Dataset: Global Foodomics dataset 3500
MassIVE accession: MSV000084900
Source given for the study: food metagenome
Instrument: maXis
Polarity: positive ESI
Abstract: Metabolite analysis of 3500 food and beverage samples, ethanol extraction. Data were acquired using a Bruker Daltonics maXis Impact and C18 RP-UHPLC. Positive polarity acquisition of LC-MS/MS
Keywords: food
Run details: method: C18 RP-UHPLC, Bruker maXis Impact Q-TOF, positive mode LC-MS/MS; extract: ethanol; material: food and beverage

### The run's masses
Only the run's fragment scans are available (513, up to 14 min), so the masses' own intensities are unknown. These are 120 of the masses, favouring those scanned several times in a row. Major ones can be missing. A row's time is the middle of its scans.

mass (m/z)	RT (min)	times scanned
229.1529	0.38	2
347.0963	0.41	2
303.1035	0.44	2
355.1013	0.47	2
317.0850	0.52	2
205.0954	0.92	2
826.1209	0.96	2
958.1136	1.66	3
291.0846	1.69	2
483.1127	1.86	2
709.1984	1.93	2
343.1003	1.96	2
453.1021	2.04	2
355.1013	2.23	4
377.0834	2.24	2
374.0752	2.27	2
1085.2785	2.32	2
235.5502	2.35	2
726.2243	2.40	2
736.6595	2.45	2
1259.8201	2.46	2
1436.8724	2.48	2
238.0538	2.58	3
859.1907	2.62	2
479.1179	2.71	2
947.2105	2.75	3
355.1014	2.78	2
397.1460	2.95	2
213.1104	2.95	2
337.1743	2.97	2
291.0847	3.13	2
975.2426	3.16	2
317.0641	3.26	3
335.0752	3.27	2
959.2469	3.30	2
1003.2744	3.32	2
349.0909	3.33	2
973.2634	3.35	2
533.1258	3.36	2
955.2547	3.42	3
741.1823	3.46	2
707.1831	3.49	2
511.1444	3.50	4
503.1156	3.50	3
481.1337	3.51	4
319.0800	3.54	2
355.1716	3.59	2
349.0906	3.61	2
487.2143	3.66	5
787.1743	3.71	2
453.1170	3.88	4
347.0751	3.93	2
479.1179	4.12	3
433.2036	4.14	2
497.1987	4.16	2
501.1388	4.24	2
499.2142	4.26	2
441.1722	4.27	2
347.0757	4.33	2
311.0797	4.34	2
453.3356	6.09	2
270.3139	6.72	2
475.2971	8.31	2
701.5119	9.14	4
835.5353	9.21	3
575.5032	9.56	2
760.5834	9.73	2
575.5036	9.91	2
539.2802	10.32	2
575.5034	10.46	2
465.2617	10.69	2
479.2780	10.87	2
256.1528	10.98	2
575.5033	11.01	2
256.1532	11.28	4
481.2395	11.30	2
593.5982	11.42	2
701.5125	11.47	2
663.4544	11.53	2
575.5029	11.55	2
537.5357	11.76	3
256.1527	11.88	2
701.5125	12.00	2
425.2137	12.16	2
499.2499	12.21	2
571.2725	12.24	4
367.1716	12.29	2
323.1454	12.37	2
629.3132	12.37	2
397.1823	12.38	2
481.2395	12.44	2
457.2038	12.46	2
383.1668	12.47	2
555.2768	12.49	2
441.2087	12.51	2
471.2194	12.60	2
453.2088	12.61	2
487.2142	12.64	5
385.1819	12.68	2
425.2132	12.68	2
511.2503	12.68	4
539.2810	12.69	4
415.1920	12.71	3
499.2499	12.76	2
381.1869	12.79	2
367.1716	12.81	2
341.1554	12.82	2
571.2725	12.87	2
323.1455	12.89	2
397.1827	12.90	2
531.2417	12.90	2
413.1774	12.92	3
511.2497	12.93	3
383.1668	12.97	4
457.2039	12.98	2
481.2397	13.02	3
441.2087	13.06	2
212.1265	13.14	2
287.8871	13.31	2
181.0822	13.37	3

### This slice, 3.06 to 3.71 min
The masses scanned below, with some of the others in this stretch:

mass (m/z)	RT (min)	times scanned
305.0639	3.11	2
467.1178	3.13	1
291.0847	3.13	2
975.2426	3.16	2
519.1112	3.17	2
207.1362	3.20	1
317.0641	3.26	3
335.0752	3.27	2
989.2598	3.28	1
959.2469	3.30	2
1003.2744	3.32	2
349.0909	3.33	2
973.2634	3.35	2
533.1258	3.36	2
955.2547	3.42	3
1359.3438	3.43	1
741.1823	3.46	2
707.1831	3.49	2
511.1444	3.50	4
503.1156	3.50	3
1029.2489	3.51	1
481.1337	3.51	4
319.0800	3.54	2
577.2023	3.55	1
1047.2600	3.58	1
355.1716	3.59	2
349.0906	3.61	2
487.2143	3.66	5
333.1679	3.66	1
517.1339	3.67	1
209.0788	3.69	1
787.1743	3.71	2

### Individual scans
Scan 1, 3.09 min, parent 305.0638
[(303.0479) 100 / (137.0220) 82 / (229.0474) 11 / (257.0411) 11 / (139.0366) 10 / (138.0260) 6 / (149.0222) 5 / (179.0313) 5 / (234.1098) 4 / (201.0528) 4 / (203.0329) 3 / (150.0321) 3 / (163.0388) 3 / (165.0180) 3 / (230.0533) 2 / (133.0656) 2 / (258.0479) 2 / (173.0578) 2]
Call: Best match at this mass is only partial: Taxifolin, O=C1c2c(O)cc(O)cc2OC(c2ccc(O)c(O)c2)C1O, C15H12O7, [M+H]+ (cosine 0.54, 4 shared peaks). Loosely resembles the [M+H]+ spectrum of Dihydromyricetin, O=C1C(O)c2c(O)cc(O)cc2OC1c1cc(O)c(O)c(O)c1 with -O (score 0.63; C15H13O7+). Formula: undetermined.

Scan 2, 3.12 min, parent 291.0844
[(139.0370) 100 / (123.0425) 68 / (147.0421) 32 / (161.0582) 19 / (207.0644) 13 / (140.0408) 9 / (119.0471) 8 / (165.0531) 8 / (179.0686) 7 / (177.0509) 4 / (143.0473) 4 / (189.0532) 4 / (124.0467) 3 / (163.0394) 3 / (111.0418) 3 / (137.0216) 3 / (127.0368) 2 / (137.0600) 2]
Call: epicatechin, C15H14O6, [M+H]+, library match (level 2). SMILES Oc1cc(O)c2c(c1)OC(c1ccc(O)c(O)c1)C(O)C2 The spectrum does not separate it from 3`,4,4`,5,7-Pentahydroxyflavan (Oc1cc(O)c2c(c1)OC(c1ccc(O)c(O)c1)CC2O). Class: Flavonoids.
Annotated peaks: 207.0644: C11H11O4+ (loss of C4H4O2) | 189.0532: C11H9O3+ | 179.0686: C10H11O3+ | 165.0531: C9H9O3+ | 161.0582: C10H9O2+ | 147.0421: C9H7O2+ | 143.0473: C10H7O+ | 139.0370: C7H7O3+ | 137.0216: C7H5O3+ | 127.0368: C6H7O3+ | 119.0471: C8H7O+ | 111.0418: C6H7O2+

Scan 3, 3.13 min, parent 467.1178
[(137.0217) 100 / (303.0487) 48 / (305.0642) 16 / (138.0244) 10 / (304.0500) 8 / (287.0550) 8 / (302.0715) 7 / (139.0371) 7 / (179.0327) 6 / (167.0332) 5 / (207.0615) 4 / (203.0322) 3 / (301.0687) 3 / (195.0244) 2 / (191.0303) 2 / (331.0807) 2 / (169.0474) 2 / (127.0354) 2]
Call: Composition C21H23O12+; not identified further. Estimated probability 0.99.
Annotated peaks: 305.0642: C15H13O7+ | 303.0487: C15H11O7+ | 207.0615: C11H11O4+ | 179.0327: C9H7O4+ | 167.0332: C8H7O4+ | 139.0371: C7H7O3+ | 137.0217: C7H5O3+

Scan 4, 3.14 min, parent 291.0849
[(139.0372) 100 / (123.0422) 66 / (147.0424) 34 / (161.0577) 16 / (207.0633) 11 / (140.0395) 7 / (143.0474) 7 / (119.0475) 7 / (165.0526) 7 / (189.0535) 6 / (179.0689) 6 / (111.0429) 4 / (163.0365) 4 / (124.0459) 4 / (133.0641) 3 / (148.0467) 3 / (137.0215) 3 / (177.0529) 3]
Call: Neutral formula C15H14O6 ([M+H]+); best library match epicatechin, SMILES Oc1cc(O)c2c(c1)OC(c1ccc(O)c(O)c1)C(O)C2. The isomer 3`,4,4`,5,7-Pentahydroxyflavan (Oc1cc(O)c2c(c1)OC(c1ccc(O)c(O)c1)CC2O) fits about as well. Class: Flavonoids.
Annotated peaks: 207.0633: C11H11O4+ (loss of C4H4O2) | 189.0535: C11H9O3+ | 179.0689: C10H11O3+ | 177.0529: C10H9O3+ | 165.0526: C9H9O3+ | 163.0365: C9H7O3+ | 161.0577: C10H9O2+ | 147.0424: C9H7O2+ | 143.0474: C10H7O+ | 139.0372: C7H7O3+ | 137.0215: C7H5O3+ | 133.0641: C9H9O+ | 119.0475: C8H7O+ | 111.0429: C6H7O2+

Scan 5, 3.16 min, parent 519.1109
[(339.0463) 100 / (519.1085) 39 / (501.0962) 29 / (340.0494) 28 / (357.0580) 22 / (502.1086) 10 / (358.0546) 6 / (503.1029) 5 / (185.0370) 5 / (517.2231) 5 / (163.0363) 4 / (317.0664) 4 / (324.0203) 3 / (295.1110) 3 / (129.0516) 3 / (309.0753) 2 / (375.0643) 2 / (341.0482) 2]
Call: C22H24NaO13+; most likely C22H24O13 as [M+Na]+. No structure assigned. Estimated probability 0.74.
Annotated peaks: 519.1085: precursor | 501.0962: C22H22NaO12+ (loss of H2O) | 339.0463: C16H12NaO7+

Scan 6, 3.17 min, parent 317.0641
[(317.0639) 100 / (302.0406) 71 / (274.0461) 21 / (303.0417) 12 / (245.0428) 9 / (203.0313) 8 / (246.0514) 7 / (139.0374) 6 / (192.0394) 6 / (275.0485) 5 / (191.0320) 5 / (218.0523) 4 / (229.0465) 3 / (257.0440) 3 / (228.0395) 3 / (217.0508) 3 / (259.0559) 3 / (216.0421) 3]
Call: Composition C16H13O7+; not identified further. Estimated probability 1.00. Likely class: Flavonoids.
Annotated peaks: 317.0639: precursor | 257.0440: C14H9O5+ (loss of C2H4O2) | 245.0428: C13H9O5+ (loss of C3H4O2) | 229.0465: C13H9O4+ (loss of C3H4O3) | 203.0313: C11H7O4+ | 191.0320: C10H7O4+ | 139.0374: C7H7O3+

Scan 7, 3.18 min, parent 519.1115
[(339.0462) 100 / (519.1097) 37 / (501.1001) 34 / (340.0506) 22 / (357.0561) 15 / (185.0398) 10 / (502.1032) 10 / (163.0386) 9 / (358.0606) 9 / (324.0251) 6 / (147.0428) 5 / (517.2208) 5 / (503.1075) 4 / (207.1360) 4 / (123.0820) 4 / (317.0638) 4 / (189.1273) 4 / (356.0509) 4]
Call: C22H24NaO13+; most likely C22H24O13 as [M+Na]+. No structure assigned. Estimated probability 0.73.
Annotated peaks: 519.1097: precursor | 339.0462: C16H12NaO7+ | 207.1360: C13H19O2+ | 185.0398: C6H10NaO5+ | 163.0386: C9H7O3+ | 147.0428: C9H7O2+

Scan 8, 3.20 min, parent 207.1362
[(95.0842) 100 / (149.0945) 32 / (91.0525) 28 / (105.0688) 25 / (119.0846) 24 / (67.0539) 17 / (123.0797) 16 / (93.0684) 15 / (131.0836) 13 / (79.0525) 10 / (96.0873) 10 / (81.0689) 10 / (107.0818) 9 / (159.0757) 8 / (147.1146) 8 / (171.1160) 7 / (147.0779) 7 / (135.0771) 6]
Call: Composition C13H19O2+; not identified further. Estimated probability 1.00.
Annotated peaks: 171.1160: C13H15+ (loss of 2 H2O) | 149.0945: C10H13O+ (loss of C3H6O) | 147.1146: C11H15+ (loss of C2H4O2) | 147.0779: C10H11O+ (loss of C3H8O) | 131.0836: C10H11+ (loss of C3H8O2) | 123.0797: C8H11O+ (loss of C5H8O) | 119.0846: C9H11+ (loss of C4H8O2) | 105.0688: C8H9+ | 95.0842: C7H11+ | 93.0684: C7H9+ | 91.0525: C7H7+ | 81.0689: C6H9+ | 79.0525: C6H7+ | 67.0539: C5H7+

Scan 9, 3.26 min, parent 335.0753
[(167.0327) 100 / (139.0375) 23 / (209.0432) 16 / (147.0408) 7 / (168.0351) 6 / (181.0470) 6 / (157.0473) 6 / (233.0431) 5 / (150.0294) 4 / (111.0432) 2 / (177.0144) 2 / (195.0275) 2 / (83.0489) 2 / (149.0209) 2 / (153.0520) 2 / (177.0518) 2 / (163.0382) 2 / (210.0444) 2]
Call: C16H15O8+; most likely C16H14O8 as [M+H]+. No structure assigned. Estimated probability 0.90.
Annotated peaks: 233.0431: C12H9O5+ | 209.0432: C10H9O5+ | 181.0470: C9H9O4+ | 167.0327: C8H7O4+ | 157.0473: C7H9O4+ | 139.0375: C7H7O3+
Chance of each structure for C16H14O8 [M+H]+: Cc1c(O)cc2c(c1O)C(=O)C(O)C(c1cc(O)c(O)c(O)c1)O2 (10%) | not listed (90%)

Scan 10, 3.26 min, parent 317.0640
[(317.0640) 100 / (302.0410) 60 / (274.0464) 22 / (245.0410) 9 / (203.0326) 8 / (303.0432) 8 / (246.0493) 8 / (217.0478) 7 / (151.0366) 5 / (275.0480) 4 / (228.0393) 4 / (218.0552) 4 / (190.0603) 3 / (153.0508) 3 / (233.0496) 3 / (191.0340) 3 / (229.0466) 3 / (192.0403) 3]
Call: Composition C16H13O7+; not identified further. Estimated probability 1.00. Likely class: Flavonoids.
Annotated peaks: 317.0640: precursor | 245.0410: C13H9O5+ (loss of C3H4O2) | 229.0466: C13H9O4+ (loss of C3H4O3) | 217.0478: C12H9O4+ | 203.0326: C11H7O4+ | 151.0366: C8H7O3+

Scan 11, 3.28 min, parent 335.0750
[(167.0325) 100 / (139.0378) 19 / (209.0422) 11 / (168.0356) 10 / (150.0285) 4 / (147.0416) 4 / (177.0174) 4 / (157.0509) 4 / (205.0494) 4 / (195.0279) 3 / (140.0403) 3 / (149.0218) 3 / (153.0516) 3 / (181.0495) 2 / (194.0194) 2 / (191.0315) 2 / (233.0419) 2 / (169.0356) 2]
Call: C16H15O8+; most likely C16H14O8 as [M+H]+. No structure assigned. Estimated probability 0.90.
Annotated peaks: 209.0422: C10H9O5+ | 167.0325: C8H7O4+ | 139.0378: C7H7O3+
Chance of each structure for C16H14O8 [M+H]+: Cc1c(O)cc2c(c1O)C(=O)C(O)C(c1cc(O)c(O)c(O)c1)O2 (10%) | not listed (90%)

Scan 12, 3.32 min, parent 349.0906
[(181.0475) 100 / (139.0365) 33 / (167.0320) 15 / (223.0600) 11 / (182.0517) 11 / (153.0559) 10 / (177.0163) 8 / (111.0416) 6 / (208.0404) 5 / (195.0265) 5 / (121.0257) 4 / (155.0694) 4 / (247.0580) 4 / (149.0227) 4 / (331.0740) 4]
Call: C17H17O8+; most likely C17H16O8 as [M+H]+. No structure assigned. Estimated probability 0.99. Likely class: Flavonoids.
Annotated peaks: 195.0265: C9H7O5+ | 181.0475: C9H9O4+ | 177.0163: C9H5O4+ | 167.0320: C8H7O4+ | 139.0365: C7H7O3+ | 111.0416: C6H7O2+
Chance of each structure for C17H16O8 [M+H]+: 2-(4-hydroxy-3,5-dimethoxyphenyl)chromene-2,3,5,7-tetrol, COc1cc(C2(O)Oc3cc(O)cc(O)c3C=C2O)cc(OC)c1O (10%) | COc1cc(OC)c2c(c1)OC(c1cc(O)c(O)c(O)c1)C(O)C2=O (3%) | not listed (87%)

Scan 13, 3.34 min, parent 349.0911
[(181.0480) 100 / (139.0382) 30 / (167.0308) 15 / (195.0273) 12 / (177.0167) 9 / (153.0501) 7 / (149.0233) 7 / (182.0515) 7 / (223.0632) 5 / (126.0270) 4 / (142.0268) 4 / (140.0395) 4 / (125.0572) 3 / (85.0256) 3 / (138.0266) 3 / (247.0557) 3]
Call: C17H17O8+; most likely C17H16O8 as [M+H]+. No structure assigned. Estimated probability 0.99. Likely class: Flavonoids.
Annotated peaks: 195.0273: C9H7O5+ | 181.0480: C9H9O4+ | 177.0167: C9H5O4+ | 167.0308: C8H7O4+ | 139.0382: C7H7O3+
Chance of each structure for C17H16O8 [M+H]+: 2-(4-hydroxy-3,5-dimethoxyphenyl)chromene-2,3,5,7-tetrol, COc1cc(C2(O)Oc3cc(O)cc(O)c3C=C2O)cc(OC)c1O (10%) | COc1cc(OC)c2c(c1)OC(c1cc(O)c(O)c(O)c1)C(O)C2=O (3%) | not listed (87%)

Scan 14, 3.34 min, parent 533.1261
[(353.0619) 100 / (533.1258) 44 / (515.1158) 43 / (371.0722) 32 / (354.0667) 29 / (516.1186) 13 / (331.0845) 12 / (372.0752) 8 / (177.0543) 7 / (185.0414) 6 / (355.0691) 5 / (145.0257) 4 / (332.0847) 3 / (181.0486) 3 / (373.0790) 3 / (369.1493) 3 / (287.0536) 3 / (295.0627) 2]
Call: C23H26NaO13+; most likely C23H26O13 as [M+Na]+. No structure assigned. Estimated probability 0.98.
Annotated peaks: 533.1258: precursor | 353.0619: C17H14NaO7+ | 331.0845: C10H19O12+ | 177.0543: C10H9O3+

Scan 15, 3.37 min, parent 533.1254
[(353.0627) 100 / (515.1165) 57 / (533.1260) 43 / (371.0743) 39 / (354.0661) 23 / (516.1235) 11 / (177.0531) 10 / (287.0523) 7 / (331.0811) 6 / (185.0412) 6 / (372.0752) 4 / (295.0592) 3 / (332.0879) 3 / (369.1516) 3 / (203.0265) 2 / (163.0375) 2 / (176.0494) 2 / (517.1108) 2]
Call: C23H26NaO13+; most likely C23H26O13 as [M+Na]+. No structure assigned.

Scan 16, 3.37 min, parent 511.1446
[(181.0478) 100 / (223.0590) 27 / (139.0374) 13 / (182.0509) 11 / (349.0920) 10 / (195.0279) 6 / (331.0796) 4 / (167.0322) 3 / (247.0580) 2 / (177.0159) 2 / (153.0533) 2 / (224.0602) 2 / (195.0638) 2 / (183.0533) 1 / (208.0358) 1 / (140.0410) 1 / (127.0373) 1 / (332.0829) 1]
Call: C23H27O13+; most likely C23H26O13 as [M+H]+. No structure assigned. Estimated probability 0.99.
Annotated peaks: 223.0590: C11H11O5+ | 195.0279: C9H7O5+ | 181.0478: C9H9O4+ | 139.0374: C7H7O3+
Chance of each structure for C23H26O13 [M+H]+: COc1cc(C(=O)C(=Cc2c(O)cc(O)cc2O)OC2OC(CO)C(O)C(O)C2O)cc(OC)c1O (10%) | not listed (90%)

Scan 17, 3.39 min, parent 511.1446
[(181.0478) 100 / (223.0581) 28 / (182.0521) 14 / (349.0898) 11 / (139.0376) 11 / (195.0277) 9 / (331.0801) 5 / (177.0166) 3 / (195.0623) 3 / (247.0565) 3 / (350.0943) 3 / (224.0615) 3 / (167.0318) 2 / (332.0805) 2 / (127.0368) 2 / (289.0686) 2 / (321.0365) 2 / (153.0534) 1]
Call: C23H27O13+; most likely C23H26O13 as [M+H]+. No structure assigned. Estimated probability 0.99.
Annotated peaks: 349.0898: C17H17O8+ | 331.0801: C17H15O7+ | 223.0581: C11H11O5+ | 195.0277: C9H7O5+ | 181.0478: C9H9O4+ | 139.0376: C7H7O3+
Chance of each structure for C23H26O13 [M+H]+: COc1cc(C(=O)C(=Cc2c(O)cc(O)cc2O)OC2OC(CO)C(O)C(O)C2O)cc(OC)c1O (10%) | not listed (90%)

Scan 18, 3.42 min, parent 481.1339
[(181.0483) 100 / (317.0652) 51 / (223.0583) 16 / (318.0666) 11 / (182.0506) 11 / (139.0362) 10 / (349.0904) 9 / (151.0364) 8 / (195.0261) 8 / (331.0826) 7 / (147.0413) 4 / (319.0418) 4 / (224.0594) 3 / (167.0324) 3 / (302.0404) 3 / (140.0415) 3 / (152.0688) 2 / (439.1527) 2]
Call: C22H25O12+; most likely C22H24O12 as [M+H]+. No structure assigned. Estimated probability 0.97.
Annotated peaks: 349.0904: C17H17O8+ | 331.0826: C10H19O12+ | 223.0583: C11H11O5+ | 195.0261: C9H7O5+ | 181.0483: C9H9O4+ | 151.0364: C8H7O3+ | 147.0413: C9H7O2+ | 139.0362: C7H7O3+

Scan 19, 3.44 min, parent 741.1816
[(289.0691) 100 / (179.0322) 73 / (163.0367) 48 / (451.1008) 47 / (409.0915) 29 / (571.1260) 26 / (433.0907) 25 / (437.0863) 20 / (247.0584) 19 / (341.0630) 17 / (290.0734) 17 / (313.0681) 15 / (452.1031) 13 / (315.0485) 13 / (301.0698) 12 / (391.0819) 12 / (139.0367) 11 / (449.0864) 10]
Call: Likely cinchonain IIa, O=C1CC(c2ccc(O)c(O)c2)c2c(cc(O)c3c2OC(c2ccc(O)c(O)c2)C(O)C3c2c(O)cc(O)c3c2OC(c2ccc(O)c(O)c2)C(O)C3)O1 (C39H32O15, [M+H]+). Estimated probability 0.74. Likely class: Flavonoids.
Annotated peaks: 449.0864: C17H21O14+ | 437.0863: C16H21O14+ | 409.0915: C15H21O13+ | 391.0819: C15H19O12+ | 341.0630: C18H13O7+ | 315.0485: C16H11O7+ | 313.0681: C17H13O6+ | 301.0698: C16H13O6+ | 289.0691: C15H13O6+ (*c1c(O)cc(O)c2c1OC(c1ccc(O)c(O)c1)C(O)C2) | 247.0584: C13H11O5+ | 179.0322: C9H7O4+ | 163.0367: C9H7O3+ | 139.0367: C7H7O3+
Chance of each structure for C39H32O15 [M+H]+: cinchonain IIa, O=C1CC(c2ccc(O)c(O)c2)c2c(cc(O)c3c2OC(c2ccc(O)c(O)c2)C(O)C3c2c(O)cc(O)c3c2OC(c2ccc(O)c(O)c2)C(O)C3)O1 (74%) | not listed (26%)

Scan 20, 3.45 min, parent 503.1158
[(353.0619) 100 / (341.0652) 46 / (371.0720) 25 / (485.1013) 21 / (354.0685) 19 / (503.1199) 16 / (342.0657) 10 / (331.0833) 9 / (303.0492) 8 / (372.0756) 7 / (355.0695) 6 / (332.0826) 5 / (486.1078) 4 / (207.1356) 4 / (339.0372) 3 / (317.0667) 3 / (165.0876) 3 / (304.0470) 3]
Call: Comes out with scan 18, and the two masses fit one molecule, C22H24O12, as [M+H]+ there and [M+Na]+ here. That would make the ion C22H24NaO12+.
Annotated peaks: 485.1013: C22H22NaO11+ (loss of H2O) | 331.0833: C10H19O12+ | 303.0492: C15H11O7+

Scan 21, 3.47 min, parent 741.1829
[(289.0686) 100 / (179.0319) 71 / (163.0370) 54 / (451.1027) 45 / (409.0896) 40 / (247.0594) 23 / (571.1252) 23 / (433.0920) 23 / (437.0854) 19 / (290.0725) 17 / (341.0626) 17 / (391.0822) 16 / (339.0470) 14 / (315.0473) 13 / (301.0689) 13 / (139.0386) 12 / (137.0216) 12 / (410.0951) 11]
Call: Likely cinchonain IIa, O=C1CC(c2ccc(O)c(O)c2)c2c(cc(O)c3c2OC(c2ccc(O)c(O)c2)C(O)C3c2c(O)cc(O)c3c2OC(c2ccc(O)c(O)c2)C(O)C3)O1 (C39H32O15, [M+H]+). Estimated probability 0.74. Likely class: Flavonoids.
Annotated peaks: 433.0920: C17H21O13+ | 409.0896: C22H17O8+ | 391.0822: C15H19O12+ | 341.0626: C18H13O7+ | 339.0470: C18H11O7+ | 315.0473: C16H11O7+ | 301.0689: C16H13O6+ | 289.0686: C15H13O6+ (*c1c(O)cc(O)c2c1OC(c1ccc(O)c(O)c1)C(O)C2) | 247.0594: C13H11O5+ | 179.0319: C9H7O4+ | 163.0370: C9H7O3+ | 139.0386: C7H7O3+ | 137.0216: C7H5O3+
Chance of each structure for C39H32O15 [M+H]+: cinchonain IIa, O=C1CC(c2ccc(O)c(O)c2)c2c(cc(O)c3c2OC(c2ccc(O)c(O)c2)C(O)C3c2c(O)cc(O)c3c2OC(c2ccc(O)c(O)c2)C(O)C3)O1 (74%) | not listed (26%)

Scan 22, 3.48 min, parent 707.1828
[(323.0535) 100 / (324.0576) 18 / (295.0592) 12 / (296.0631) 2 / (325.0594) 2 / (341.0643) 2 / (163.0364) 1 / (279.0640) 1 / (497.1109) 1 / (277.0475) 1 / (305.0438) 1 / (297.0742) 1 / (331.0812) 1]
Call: Ion formula probably C32H35O18+. Estimated probability 0.80.
Annotated peaks: 323.0535: C18H11O6+ | 295.0592: C17H11O5+

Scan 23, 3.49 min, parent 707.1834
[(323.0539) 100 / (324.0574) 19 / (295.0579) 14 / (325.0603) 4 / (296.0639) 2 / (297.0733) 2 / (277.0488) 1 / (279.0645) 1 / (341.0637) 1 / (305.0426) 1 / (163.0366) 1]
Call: Ion formula probably C32H35O18+. Estimated probability 0.80.
Annotated peaks: 323.0539: C18H11O6+ | 295.0579: C17H11O5+

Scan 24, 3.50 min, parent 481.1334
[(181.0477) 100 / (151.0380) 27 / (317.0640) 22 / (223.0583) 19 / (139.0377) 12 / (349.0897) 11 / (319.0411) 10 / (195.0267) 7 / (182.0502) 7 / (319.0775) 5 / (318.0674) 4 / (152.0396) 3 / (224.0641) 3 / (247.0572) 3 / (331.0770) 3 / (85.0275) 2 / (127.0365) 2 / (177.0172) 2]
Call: C22H25O12+; most likely C22H24O12 as [M+H]+. No structure assigned. Estimated probability 0.97.
Annotated peaks: 349.0897: C17H17O8+ | 319.0775: C16H15O7+ | 319.0411: C15H11O8+ | 317.0640: C16H13O7+ | 223.0583: C11H11O5+ | 195.0267: C9H7O5+ | 181.0477: C9H9O4+ | 151.0380: C8H7O3+ | 139.0377: C7H7O3+

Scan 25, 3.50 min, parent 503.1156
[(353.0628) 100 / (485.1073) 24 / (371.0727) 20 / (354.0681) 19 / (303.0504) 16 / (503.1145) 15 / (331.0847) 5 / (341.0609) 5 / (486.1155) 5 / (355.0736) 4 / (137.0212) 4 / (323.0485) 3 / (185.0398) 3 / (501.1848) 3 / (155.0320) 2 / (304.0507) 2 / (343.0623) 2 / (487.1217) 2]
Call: Comes out with scan 18, and the two masses fit one molecule, C22H24O12, as [M+H]+ there and [M+Na]+ here. The ion is then C22H24NaO12+.
Annotated peaks: 503.1145: precursor | 331.0847: C10H19O12+ | 303.0504: C8H15O12+

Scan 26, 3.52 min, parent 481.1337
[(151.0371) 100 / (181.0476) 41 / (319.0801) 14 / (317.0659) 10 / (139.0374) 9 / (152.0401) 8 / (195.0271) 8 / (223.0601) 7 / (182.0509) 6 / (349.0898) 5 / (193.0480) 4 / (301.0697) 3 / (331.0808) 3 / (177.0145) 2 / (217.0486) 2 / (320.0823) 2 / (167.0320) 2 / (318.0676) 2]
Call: C22H25O12+; most likely C22H24O12 as [M+H]+. No structure assigned. Estimated probability 0.86.
Annotated peaks: 349.0898: C17H17O8+ | 319.0801: C16H15O7+ | 317.0659: C9H17O12+ | 195.0271: C9H7O5+ | 181.0476: C9H9O4+ | 151.0371: C8H7O3+ | 139.0374: C7H7O3+

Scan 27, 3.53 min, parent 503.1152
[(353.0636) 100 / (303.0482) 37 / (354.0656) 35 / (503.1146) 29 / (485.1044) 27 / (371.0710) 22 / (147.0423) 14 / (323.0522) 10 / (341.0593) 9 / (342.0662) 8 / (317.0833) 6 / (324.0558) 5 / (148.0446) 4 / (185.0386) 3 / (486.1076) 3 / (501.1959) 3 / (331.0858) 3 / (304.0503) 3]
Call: Elutes with scan 18, and the two masses fit one molecule, C22H24O12, as [M+H]+ there and [M+Na]+ here. That would make the ion C22H24NaO12+.
Annotated peaks: 503.1146: precursor | 485.1044: C22H22NaO11+ (loss of H2O) | 371.0710: C17H16NaO8+ | 341.0593: C16H14NaO7+ | 323.0522: C16H12NaO6+ | 303.0482: C15H11O7+ | 147.0423: C9H7O2+

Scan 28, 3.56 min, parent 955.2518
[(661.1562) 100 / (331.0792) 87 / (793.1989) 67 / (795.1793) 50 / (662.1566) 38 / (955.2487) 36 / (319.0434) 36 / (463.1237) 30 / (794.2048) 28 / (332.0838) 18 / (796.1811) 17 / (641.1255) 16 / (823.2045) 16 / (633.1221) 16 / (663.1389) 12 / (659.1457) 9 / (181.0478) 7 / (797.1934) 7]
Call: C43H48NaO23+; most likely C43H48O23 as [M+Na]+. No structure assigned. Estimated probability 0.79. Likely class: Flavonoids. This scan alone may not settle the call.
Annotated peaks: 955.2487: precursor | 663.1389: C26H31O20+ | 659.1457: C29H32NaO16+ | 331.0792: C17H15O7+ | 319.0434: C15H11O8+ | 181.0478: C9H9O4+
Chance of each structure for C43H48O23 [M+Na]+: COc1cc(-c2cc(=O)c3c(O)c(C4OC(CO)C(O)C(OC5OC(CO)C(O)C(O)C5OC5OC(CO)C(O)C(O)C5O)C4OC(=O)C=Cc4ccc(O)cc4)c(O)cc3o2)ccc1O (19%) | not listed (81%)

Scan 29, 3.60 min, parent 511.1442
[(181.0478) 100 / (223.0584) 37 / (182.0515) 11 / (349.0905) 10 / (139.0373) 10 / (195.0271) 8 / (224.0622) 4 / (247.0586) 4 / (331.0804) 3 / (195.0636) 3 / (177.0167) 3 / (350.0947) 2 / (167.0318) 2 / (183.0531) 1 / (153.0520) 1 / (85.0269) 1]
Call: C23H27O13+; most likely C23H26O13 as [M+H]+. No structure assigned. Estimated probability 0.99.
Annotated peaks: 349.0905: C17H17O8+ | 223.0584: C11H11O5+ | 195.0271: C9H7O5+ | 181.0478: C9H9O4+ | 139.0373: C7H7O3+
Chance of each structure for C23H26O13 [M+H]+: COc1cc(C(=O)C(=Cc2c(O)cc(O)cc2O)OC2OC(CO)C(O)C(O)C2O)cc(OC)c1O (10%) | not listed (90%)

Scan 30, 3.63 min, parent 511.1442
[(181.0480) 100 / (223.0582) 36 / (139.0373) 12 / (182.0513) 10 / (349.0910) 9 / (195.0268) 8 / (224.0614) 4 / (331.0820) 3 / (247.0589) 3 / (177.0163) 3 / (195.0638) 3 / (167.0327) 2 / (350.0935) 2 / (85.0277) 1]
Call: C23H27O13+; most likely C23H26O13 as [M+H]+. No structure assigned. Estimated probability 0.99.
Annotated peaks: 349.0910: C17H17O8+ | 223.0582: C11H11O5+ | 195.0268: C9H7O5+ | 181.0480: C9H9O4+ | 139.0373: C7H7O3+
Chance of each structure for C23H26O13 [M+H]+: COc1cc(C(=O)C(=Cc2c(O)cc(O)cc2O)OC2OC(CO)C(O)C(O)C2O)cc(OC)c1O (10%) | not listed (90%)

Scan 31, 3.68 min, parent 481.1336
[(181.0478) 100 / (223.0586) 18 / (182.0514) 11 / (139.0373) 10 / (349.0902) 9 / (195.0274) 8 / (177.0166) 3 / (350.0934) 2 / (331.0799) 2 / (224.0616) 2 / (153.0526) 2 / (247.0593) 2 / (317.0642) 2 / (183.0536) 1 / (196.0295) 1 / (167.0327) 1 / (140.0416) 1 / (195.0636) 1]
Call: C22H25O12+; most likely C22H24O12 as [M+H]+. No structure assigned. Estimated probability 0.99.
Annotated peaks: 349.0902: C17H17O8+ | 223.0586: C11H11O5+ | 195.0274: C9H7O5+ | 181.0478: C9H9O4+ | 139.0373: C7H7O3+

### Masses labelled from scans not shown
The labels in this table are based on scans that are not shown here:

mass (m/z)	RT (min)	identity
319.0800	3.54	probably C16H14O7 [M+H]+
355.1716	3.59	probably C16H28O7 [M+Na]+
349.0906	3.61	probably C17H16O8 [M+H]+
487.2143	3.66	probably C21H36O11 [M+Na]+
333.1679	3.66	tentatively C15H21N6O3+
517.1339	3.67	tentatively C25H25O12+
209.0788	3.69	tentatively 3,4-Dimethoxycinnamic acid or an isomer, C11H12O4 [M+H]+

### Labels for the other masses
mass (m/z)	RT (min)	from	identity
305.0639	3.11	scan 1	not assigned
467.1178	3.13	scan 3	C21H23O12+
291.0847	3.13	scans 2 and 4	putatively epicatechin or an isomer, C15H14O6 [M+H]+
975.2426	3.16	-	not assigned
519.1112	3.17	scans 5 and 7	probably C22H24O13 [M+Na]+
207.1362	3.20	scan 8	C13H19O2+
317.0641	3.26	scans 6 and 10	C16H13O7+
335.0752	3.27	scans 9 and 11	probably C16H14O8 [M+H]+
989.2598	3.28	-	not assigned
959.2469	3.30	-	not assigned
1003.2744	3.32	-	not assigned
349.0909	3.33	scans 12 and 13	probably C17H16O8 [M+H]+
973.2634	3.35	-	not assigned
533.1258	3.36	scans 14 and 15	probably C23H26O13 [M+Na]+
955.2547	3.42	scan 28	probably C43H48O23 [M+Na]+
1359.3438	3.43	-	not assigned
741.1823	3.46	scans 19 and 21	likely cinchonain IIa, C39H32O15 [M+H]+
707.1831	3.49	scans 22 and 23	tentatively C32H35O18+
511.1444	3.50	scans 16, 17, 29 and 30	probably C23H26O13 [M+H]+
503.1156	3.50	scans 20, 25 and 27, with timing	probably [M+Na]+ of the molecule that gives 481.1337 (C22H24O12)
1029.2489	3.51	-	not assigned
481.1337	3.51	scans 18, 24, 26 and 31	probably C22H24O12 [M+H]+
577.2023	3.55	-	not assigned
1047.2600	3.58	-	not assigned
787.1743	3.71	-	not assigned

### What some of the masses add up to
- At 3.51 min, 2 masses probably come from one molecule, C22H24O12: 481.1337 [M+H]+ and 503.1156 [M+Na]+.